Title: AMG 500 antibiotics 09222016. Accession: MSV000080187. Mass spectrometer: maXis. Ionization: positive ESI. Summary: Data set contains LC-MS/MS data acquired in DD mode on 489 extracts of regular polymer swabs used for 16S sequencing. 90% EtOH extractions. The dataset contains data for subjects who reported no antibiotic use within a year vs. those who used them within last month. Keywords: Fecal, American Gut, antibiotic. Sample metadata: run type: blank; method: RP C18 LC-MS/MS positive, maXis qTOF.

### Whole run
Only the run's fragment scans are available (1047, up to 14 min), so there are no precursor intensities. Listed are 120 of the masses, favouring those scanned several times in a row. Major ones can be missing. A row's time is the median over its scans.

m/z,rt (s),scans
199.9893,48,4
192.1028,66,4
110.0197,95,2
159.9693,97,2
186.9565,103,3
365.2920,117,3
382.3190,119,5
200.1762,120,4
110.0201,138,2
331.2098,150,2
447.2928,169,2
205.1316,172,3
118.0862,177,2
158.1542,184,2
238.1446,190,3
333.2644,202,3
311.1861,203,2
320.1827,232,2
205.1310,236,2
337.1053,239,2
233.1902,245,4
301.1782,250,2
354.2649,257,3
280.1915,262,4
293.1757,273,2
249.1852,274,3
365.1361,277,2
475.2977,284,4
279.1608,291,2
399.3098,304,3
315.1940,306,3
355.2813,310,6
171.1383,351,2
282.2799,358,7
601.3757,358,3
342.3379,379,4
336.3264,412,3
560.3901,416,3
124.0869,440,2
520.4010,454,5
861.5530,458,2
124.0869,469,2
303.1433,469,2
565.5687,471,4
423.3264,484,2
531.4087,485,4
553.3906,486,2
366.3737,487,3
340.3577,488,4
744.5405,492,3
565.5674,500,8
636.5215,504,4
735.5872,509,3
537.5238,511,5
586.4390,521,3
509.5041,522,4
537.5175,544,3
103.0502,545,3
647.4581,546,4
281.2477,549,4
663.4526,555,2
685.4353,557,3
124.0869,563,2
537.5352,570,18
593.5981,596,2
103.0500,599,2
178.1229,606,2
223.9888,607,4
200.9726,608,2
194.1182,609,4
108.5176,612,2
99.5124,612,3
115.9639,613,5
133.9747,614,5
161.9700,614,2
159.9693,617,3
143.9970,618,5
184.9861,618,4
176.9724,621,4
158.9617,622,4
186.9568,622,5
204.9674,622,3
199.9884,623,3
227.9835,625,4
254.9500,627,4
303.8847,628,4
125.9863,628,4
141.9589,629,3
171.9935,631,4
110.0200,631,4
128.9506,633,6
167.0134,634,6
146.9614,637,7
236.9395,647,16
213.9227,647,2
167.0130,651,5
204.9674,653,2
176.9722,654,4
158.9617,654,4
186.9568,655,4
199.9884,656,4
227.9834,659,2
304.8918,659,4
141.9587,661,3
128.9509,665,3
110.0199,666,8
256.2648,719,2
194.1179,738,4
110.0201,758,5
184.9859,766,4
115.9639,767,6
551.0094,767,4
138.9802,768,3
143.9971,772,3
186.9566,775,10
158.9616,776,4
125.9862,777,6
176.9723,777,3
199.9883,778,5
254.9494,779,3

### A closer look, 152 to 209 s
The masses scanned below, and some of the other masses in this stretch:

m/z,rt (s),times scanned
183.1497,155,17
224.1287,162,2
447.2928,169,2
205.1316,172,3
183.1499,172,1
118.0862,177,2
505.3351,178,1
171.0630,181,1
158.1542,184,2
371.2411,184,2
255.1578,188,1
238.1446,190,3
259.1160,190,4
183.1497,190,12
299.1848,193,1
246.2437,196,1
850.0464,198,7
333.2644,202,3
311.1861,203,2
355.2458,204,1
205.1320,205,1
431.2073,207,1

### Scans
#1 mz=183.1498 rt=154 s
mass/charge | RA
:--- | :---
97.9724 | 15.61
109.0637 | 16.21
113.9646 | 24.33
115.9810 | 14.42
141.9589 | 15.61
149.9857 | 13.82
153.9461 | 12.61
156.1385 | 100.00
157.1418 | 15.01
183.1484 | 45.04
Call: The ion is C10H19N2O+. This scan alone may not settle the call.

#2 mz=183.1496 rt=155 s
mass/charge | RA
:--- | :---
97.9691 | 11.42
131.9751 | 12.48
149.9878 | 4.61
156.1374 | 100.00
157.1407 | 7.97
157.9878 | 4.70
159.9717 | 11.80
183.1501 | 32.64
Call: Ion C10H19N2O+, likely [M+H]+ of C10H18N2O; structure open. Estimated probability 0.89.
Peaks:
  m/z 156.1374 C9H18NO+ (loss of HCN)
  m/z 183.1501 precursor

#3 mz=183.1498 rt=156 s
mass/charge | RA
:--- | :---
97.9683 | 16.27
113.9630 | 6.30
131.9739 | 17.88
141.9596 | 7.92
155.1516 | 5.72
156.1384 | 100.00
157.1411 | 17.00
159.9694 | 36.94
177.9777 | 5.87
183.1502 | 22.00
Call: Tentative composition C10H19N2O+. Estimated probability 0.57.
Peaks:
  m/z 156.1384 C9H18NO+ (loss of HCN)
  m/z 183.1502 precursor

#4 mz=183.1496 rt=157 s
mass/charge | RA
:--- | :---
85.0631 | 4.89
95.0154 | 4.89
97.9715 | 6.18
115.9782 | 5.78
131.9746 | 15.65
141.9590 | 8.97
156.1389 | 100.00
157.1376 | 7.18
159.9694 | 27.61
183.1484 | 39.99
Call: Ion C10H19N2O+, likely [M+H]+ of C10H18N2O; structure open. Estimated probability 0.90.
Peaks:
  m/z 156.1389 C9H18NO+ (loss of HCN)
  m/z 183.1484 precursor

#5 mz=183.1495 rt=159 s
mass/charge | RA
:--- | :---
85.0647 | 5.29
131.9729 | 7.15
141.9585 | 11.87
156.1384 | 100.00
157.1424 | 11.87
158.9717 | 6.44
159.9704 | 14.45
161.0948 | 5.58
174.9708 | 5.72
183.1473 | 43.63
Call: Ion C10H19N2O+, likely [M+H]+ of C10H18N2O; structure open. Estimated probability 0.89.
Peaks:
  m/z 85.0647 C5H9O+ (loss of C5H10N2)
  m/z 156.1384 C9H18NO+ (loss of HCN)
  m/z 183.1473 precursor

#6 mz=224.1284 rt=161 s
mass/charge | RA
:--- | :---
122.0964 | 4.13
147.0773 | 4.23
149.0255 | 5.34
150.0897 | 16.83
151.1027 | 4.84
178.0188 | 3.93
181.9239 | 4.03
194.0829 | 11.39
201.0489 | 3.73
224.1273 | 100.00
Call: Tentative composition C12H18NO3+. This scan alone may not settle the call.

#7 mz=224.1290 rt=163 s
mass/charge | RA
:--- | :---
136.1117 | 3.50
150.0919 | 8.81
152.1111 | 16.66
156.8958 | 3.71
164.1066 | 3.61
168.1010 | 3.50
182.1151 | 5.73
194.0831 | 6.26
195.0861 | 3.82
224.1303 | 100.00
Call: Losses from the precursor: C2H4O2 to 164.1066. Formula: undetermined. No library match.

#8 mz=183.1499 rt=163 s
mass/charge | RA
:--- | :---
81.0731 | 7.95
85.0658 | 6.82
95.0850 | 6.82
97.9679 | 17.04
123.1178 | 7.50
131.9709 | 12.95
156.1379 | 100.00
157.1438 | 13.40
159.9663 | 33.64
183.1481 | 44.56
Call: The ion is C10H19N2O+. Estimated probability 0.96.
Peaks:
  m/z 85.0658 C5H9O+ (loss of C5H10N2)
  m/z 95.0850 C7H11+ (loss of C3H8N2O)
  m/z 123.1178 C9H15+ (loss of CH4N2O)
  m/z 156.1379 C9H18NO+ (loss of HCN)
  m/z 183.1481 precursor

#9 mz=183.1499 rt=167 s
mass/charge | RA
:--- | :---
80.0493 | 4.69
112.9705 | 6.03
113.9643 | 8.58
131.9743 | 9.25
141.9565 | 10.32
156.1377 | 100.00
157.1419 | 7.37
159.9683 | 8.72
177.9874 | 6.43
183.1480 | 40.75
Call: Ion C10H19N2O+, likely [M+H]+ of C10H18N2O; structure open. This scan alone may not settle the call. Estimated probability 0.86.
Peaks:
  m/z 80.0493 C5H6N+
  m/z 156.1377 C9H18NO+ (loss of HCN)
  m/z 183.1480 precursor

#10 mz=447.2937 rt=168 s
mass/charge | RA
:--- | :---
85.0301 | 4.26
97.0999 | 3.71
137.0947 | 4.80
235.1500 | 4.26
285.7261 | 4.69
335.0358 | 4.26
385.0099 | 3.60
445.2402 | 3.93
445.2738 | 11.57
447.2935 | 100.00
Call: Tentative composition C21H44NaO8+. Another ion of the same compound would help confirm this.

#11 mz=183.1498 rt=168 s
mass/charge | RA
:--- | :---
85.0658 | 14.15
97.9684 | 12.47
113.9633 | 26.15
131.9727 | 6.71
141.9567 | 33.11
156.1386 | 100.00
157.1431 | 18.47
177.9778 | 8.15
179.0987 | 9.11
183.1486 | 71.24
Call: The ion is C10H19N2O+. This scan alone may not settle the call.

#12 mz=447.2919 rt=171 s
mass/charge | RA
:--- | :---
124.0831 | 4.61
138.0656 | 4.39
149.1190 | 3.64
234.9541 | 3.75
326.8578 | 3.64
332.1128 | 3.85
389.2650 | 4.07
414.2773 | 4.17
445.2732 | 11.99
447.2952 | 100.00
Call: Tentative composition C21H44NaO8+. Another ion of the same compound would help confirm this.

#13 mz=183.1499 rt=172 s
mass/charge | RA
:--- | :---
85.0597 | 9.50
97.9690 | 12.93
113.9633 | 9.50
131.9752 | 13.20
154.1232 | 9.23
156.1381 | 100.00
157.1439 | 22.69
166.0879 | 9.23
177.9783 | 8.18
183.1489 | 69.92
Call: Ion C10H19N2O+, likely [M+H]+ of C10H18N2O; structure open. This scan alone may not settle the call. Estimated probability 0.85.
Peaks:
  m/z 154.1232 C9H16NO+ (loss of CH3N)
  m/z 156.1381 C9H18NO+ (loss of HCN)
  m/z 183.1489 precursor

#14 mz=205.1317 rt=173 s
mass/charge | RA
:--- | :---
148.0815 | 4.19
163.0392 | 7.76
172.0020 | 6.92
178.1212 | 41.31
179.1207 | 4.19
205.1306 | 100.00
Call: The ion is C10H18N2NaO+. This scan alone may not settle the call. Estimated probability 0.91.
Peaks:
  m/z 178.1212 C9H17NNaO+ (loss of HCN)
  m/z 205.1306 precursor

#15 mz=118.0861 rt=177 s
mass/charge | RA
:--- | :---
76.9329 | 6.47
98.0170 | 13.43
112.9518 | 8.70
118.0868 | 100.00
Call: The ion is C5H12NO2+.

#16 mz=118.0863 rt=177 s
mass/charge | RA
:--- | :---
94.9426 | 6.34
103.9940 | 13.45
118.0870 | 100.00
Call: The ion is C5H12NO2+. This scan alone may not settle the call.

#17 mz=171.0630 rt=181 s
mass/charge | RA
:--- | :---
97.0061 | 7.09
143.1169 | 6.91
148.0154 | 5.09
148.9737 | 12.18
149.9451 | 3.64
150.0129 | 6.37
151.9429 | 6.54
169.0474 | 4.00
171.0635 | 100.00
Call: Tentative composition C6H12NaO4+. Another ion of the same compound would help confirm this.

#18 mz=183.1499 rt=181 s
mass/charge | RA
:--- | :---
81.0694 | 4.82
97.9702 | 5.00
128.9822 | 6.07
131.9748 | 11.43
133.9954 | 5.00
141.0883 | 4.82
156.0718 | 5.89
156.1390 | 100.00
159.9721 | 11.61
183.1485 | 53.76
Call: Ion C10H19N2O+, likely [M+H]+ of C10H18N2O; structure open. Estimated probability 0.90.
Peaks:
  m/z 81.0694 C6H9+
  m/z 156.1390 C9H18NO+ (loss of HCN)
  m/z 183.1485 precursor

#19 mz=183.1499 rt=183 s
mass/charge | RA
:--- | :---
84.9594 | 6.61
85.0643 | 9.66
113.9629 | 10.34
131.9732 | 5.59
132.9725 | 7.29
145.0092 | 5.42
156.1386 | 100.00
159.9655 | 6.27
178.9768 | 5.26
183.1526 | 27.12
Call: Ion C10H19N2O+, likely [M+H]+ of C10H18N2O; structure open. This scan alone may not settle the call. Estimated probability 0.86.
Peaks:
  m/z 85.0643 C5H9O+ (loss of C5H10N2)
  m/z 156.1386 C9H18NO+ (loss of HCN)

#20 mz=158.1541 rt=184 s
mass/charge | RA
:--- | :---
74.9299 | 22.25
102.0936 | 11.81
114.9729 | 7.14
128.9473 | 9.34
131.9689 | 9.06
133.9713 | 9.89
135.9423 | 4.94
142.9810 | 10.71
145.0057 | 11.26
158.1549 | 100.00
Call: Tentative composition C9H20NO+.

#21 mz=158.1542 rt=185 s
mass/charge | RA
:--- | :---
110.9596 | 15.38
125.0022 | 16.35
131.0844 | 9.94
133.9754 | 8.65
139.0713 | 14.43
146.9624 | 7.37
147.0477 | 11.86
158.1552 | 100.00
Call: Tentative composition C9H20NO+.

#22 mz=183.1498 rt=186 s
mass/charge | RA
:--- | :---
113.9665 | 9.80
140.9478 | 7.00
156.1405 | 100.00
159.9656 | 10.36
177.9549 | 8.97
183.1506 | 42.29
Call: The ion is C10H19N2O+. This scan alone may not settle the call. Some main peaks are unassigned, so the spectrum may be mixed.

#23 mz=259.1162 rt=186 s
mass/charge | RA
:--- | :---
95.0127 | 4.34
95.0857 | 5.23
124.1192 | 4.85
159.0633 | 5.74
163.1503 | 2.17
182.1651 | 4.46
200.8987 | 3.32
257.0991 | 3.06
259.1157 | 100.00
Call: Tentative composition C12H19O6+. Another ion of the same compound would help confirm this.

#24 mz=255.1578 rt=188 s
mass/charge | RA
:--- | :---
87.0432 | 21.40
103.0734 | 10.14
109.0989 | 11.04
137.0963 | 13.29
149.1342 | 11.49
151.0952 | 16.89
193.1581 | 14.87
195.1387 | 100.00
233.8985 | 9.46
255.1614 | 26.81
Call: Ion C14H23O4+, likely [M+H]+ of C14H22O4; structure open. This scan alone may not settle the call. Estimated probability 0.77.
Peaks:
  m/z 87.0432 C4H7O2+
  m/z 137.0963 C9H13O+
  m/z 193.1581 C13H21O+ (loss of CH2O3)
  m/z 195.1387 C12H19O2+ (loss of C2H4O2)
  m/z 255.1614 precursor

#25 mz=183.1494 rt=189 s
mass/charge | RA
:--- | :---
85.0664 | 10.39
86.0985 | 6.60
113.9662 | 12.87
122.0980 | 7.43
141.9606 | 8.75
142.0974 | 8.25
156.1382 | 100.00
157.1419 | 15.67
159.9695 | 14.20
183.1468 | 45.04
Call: Ion C10H19N2O+, likely [M+H]+ of C10H18N2O; structure open. This scan alone may not settle the call. Estimated probability 0.89.
Peaks:
  m/z 156.1382 C9H18NO+ (loss of HCN)

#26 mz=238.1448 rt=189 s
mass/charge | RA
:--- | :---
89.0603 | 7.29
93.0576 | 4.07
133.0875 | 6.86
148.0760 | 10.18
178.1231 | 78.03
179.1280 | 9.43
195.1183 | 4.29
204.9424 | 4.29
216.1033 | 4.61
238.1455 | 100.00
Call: Losses from the precursor: C2H4O2 to 178.1231. Formula candidates: C13H20NO3+ 0.48. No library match.

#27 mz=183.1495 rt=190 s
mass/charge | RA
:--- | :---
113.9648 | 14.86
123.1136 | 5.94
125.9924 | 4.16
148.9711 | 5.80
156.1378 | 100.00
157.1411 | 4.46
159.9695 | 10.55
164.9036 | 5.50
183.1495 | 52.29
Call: Ion C10H19N2O+, likely [M+H]+ of C10H18N2O; structure open. This scan alone may not settle the call. Estimated probability 0.89.
Peaks:
  m/z 156.1378 C9H18NO+ (loss of HCN)
  m/z 183.1495 precursor

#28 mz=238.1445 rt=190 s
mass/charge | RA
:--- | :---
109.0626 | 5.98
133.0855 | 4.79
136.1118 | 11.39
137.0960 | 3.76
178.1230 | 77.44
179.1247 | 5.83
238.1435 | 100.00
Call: Ion C13H20NO3+, likely [M+H]+ of C13H19NO3; structure open. Estimated probability 0.83.
Peaks:
  m/z 136.1118 C9H14N+
  m/z 137.0960 C9H13O+
  m/z 178.1230 C11H16NO+ (loss of C2H4O2)
  m/z 238.1435 precursor

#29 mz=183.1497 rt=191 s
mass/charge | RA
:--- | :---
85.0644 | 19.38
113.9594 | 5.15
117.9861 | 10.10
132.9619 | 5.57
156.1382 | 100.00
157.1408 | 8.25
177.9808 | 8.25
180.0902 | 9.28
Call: Ion C10H19N2O+, likely [M+H]+ of C10H18N2O; structure open. This scan alone may not settle the call. Estimated probability 0.88.
Peaks:
  m/z 85.0644 C5H9O+ (loss of C5H10N2)
  m/z 156.1382 C9H18NO+ (loss of HCN)

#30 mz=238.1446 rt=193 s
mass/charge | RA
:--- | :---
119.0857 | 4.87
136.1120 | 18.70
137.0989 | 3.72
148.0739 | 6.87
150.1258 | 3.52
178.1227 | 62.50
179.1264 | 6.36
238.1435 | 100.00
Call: Ion C13H20NO3+, likely [M+H]+ of C13H19NO3; structure open. This scan alone may not settle the call. Estimated probability 0.82.
Peaks:
  m/z 119.0857 C9H11+
  m/z 136.1120 C9H14N+
  m/z 178.1227 C11H16NO+ (loss of C2H4O2)
  m/z 238.1435 precursor

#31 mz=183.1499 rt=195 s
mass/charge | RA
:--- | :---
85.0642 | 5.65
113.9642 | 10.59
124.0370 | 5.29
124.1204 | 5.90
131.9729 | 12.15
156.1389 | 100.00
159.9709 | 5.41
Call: Ion C10H19N2O+, likely [M+H]+ of C10H18N2O; structure open. Estimated probability 0.90.
Peaks:
  m/z 85.0642 C5H9O+ (loss of C5H10N2)
  m/z 156.1389 C9H18NO+ (loss of HCN)

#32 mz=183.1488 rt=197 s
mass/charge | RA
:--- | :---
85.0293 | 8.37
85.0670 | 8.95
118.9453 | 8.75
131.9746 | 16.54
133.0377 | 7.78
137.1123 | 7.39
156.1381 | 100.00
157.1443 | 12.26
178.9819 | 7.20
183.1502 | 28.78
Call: Tentative composition C10H19N2O+. Estimated probability 0.55.
Peaks:
  m/z 156.1381 C9H18NO+ (loss of HCN)
  m/z 183.1502 precursor

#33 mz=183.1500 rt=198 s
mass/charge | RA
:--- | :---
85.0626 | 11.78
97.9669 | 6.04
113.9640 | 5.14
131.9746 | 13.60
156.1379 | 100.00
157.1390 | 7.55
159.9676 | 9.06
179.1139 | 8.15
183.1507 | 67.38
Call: Losses from the precursor: HCN to 156.1379. Formula candidates: C10H19N2O+ 0.16. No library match.

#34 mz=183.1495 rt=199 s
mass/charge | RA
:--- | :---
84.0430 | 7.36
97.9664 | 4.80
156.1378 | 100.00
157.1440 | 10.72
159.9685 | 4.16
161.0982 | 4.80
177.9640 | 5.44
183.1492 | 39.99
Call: Ion C10H19N2O+, likely [M+H]+ of C10H18N2O; structure open. This scan alone may not settle the call. Estimated probability 0.86.
Peaks:
  m/z 156.1378 C9H18NO+ (loss of HCN)
  m/z 183.1492 precursor

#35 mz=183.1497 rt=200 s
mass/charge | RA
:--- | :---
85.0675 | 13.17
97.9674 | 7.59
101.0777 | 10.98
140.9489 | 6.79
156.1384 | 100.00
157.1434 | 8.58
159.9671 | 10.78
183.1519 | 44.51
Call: Ion C10H19N2O+, likely [M+H]+ of C10H18N2O; structure open. This scan alone may not settle the call. Estimated probability 0.86.
Peaks:
  m/z 156.1384 C9H18NO+ (loss of HCN)

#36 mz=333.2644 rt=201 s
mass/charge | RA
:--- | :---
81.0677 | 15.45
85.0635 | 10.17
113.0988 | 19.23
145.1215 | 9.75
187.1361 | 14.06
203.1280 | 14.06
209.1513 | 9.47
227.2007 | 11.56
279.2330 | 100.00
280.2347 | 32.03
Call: Tentative composition C18H37O5+. Estimated probability 0.61.
Peaks:
  m/z 145.1215 C8H17O2+
  m/z 203.1280 C10H19O4+
  m/z 227.2007 C14H27O2+
  m/z 279.2330 C18H31O2+ (loss of 3 H2O)
Ranked candidates for C18H36O5 [M+H]+:
  Isophloionolic acid, O=C(O)CCCCCCCC(O)C(O)CCCCCCCCO (18%)
  9,10,13-trihydroxystearic acid, CCCCCC(O)CCC(O)C(O)CCCCCCCC(=O)O (7%)
  9,10,12-trihydroxyoctadecanoic acid, CCCCCCC(O)CC(O)C(O)CCCCCCCC(=O)O (6%)
  9,10,14-trihydroxyoctadecanoic acid, CCCCC(O)CCCC(O)C(O)CCCCCCCC(=O)O (4%)
  10,13,16-trihydroxyoctadecanoic acid, CCC(O)CCC(O)CCC(O)CCCCCCCCC(=O)O (3%)
  other (62%)

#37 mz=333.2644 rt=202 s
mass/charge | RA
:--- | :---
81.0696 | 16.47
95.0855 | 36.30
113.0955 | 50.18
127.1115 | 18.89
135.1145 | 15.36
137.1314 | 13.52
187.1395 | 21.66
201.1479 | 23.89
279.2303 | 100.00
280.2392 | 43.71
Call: Tentative composition C18H37O5+. Estimated probability 0.69. Likely class: Fatty Acyls.
Peaks:
  m/z 81.0696 C6H9+
  m/z 95.0855 C7H11+
  m/z 113.0955 C7H13O+
  m/z 127.1115 C8H15O+
  m/z 137.1314 C10H17+
  m/z 201.1479 C11H21O3+
  m/z 279.2303 C18H31O2+ (loss of 3 H2O)

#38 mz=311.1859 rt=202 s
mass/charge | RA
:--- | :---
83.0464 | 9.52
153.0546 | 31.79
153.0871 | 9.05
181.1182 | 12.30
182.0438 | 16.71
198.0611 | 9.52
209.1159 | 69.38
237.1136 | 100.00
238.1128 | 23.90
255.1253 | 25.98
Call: Tentative composition C17H27O5+.

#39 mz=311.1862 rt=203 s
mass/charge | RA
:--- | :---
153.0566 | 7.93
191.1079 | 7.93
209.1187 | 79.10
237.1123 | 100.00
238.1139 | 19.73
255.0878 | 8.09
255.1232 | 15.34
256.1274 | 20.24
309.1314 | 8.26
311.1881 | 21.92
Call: Tentative composition C17H27O5+. This scan alone may not settle the call.

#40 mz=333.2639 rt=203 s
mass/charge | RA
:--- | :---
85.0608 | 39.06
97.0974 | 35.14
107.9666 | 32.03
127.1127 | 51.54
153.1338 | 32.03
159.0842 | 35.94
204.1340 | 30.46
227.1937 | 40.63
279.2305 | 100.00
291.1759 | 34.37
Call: Tentative composition C18H37O5+. Some main peaks are unassigned, so the spectrum may be mixed.

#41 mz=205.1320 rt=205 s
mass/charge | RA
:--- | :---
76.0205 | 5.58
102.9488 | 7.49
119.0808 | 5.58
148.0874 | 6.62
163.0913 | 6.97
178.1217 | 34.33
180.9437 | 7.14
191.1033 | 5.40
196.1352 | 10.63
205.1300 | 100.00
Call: Tentative composition C10H18N2NaO+. This scan alone may not settle the call.

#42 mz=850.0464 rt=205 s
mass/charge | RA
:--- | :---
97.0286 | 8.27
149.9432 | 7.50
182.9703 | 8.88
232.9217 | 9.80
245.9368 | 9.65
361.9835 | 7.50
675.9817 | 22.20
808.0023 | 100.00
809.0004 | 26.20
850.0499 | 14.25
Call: Losses from the precursor: C3H6 to 808.0023. Formula: undetermined. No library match.

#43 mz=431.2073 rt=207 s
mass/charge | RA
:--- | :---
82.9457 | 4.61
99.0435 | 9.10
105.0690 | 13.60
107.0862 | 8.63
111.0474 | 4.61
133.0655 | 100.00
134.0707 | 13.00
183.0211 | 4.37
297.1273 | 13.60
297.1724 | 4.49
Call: Ion C24H31O7+, likely [M+H]+ of C24H30O7; structure open. Estimated probability 0.87.
Peaks:
  m/z 99.0435 C5H7O2+
  m/z 105.0690 C8H9+
  m/z 107.0862 C8H11+
  m/z 133.0655 C9H9O+
  m/z 297.1273 C22H17O+

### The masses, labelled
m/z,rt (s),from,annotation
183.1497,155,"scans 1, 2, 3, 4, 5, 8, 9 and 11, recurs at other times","probably C10H18N2O [M+H]+ (perhaps background, or a peak's tail)"
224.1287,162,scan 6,tentatively C12H18NO3+
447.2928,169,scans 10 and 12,tentatively C21H44NaO8+
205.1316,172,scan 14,probably C10H18N2NaO+
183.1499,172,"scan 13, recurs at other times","probably C10H18N2O [M+H]+ (perhaps background, or a peak's tail)"
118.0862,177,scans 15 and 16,probably C5H12NO2+
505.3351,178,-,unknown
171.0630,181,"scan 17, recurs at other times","tentatively C6H12NaO4+ (perhaps background, or a peak's tail)"
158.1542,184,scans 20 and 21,tentatively C9H20NO+
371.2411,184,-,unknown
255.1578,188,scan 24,probably C14H22O4 [M+H]+
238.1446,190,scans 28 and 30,probably C13H19NO3 [M+H]+
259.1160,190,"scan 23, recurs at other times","tentatively C12H19O6+ (perhaps background, or a peak's tail)"
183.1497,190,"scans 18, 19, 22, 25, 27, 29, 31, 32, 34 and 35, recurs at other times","probably C10H18N2O [M+H]+ (perhaps background, or a peak's tail)"
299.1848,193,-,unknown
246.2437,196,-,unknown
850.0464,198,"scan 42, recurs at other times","unknown (perhaps background, or a peak's tail)"
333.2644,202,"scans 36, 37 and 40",tentatively C18H37O5+
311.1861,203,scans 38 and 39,tentatively C17H27O5+
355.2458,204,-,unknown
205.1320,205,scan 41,tentatively C10H18N2NaO+
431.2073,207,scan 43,probably C24H30O7 [M+H]+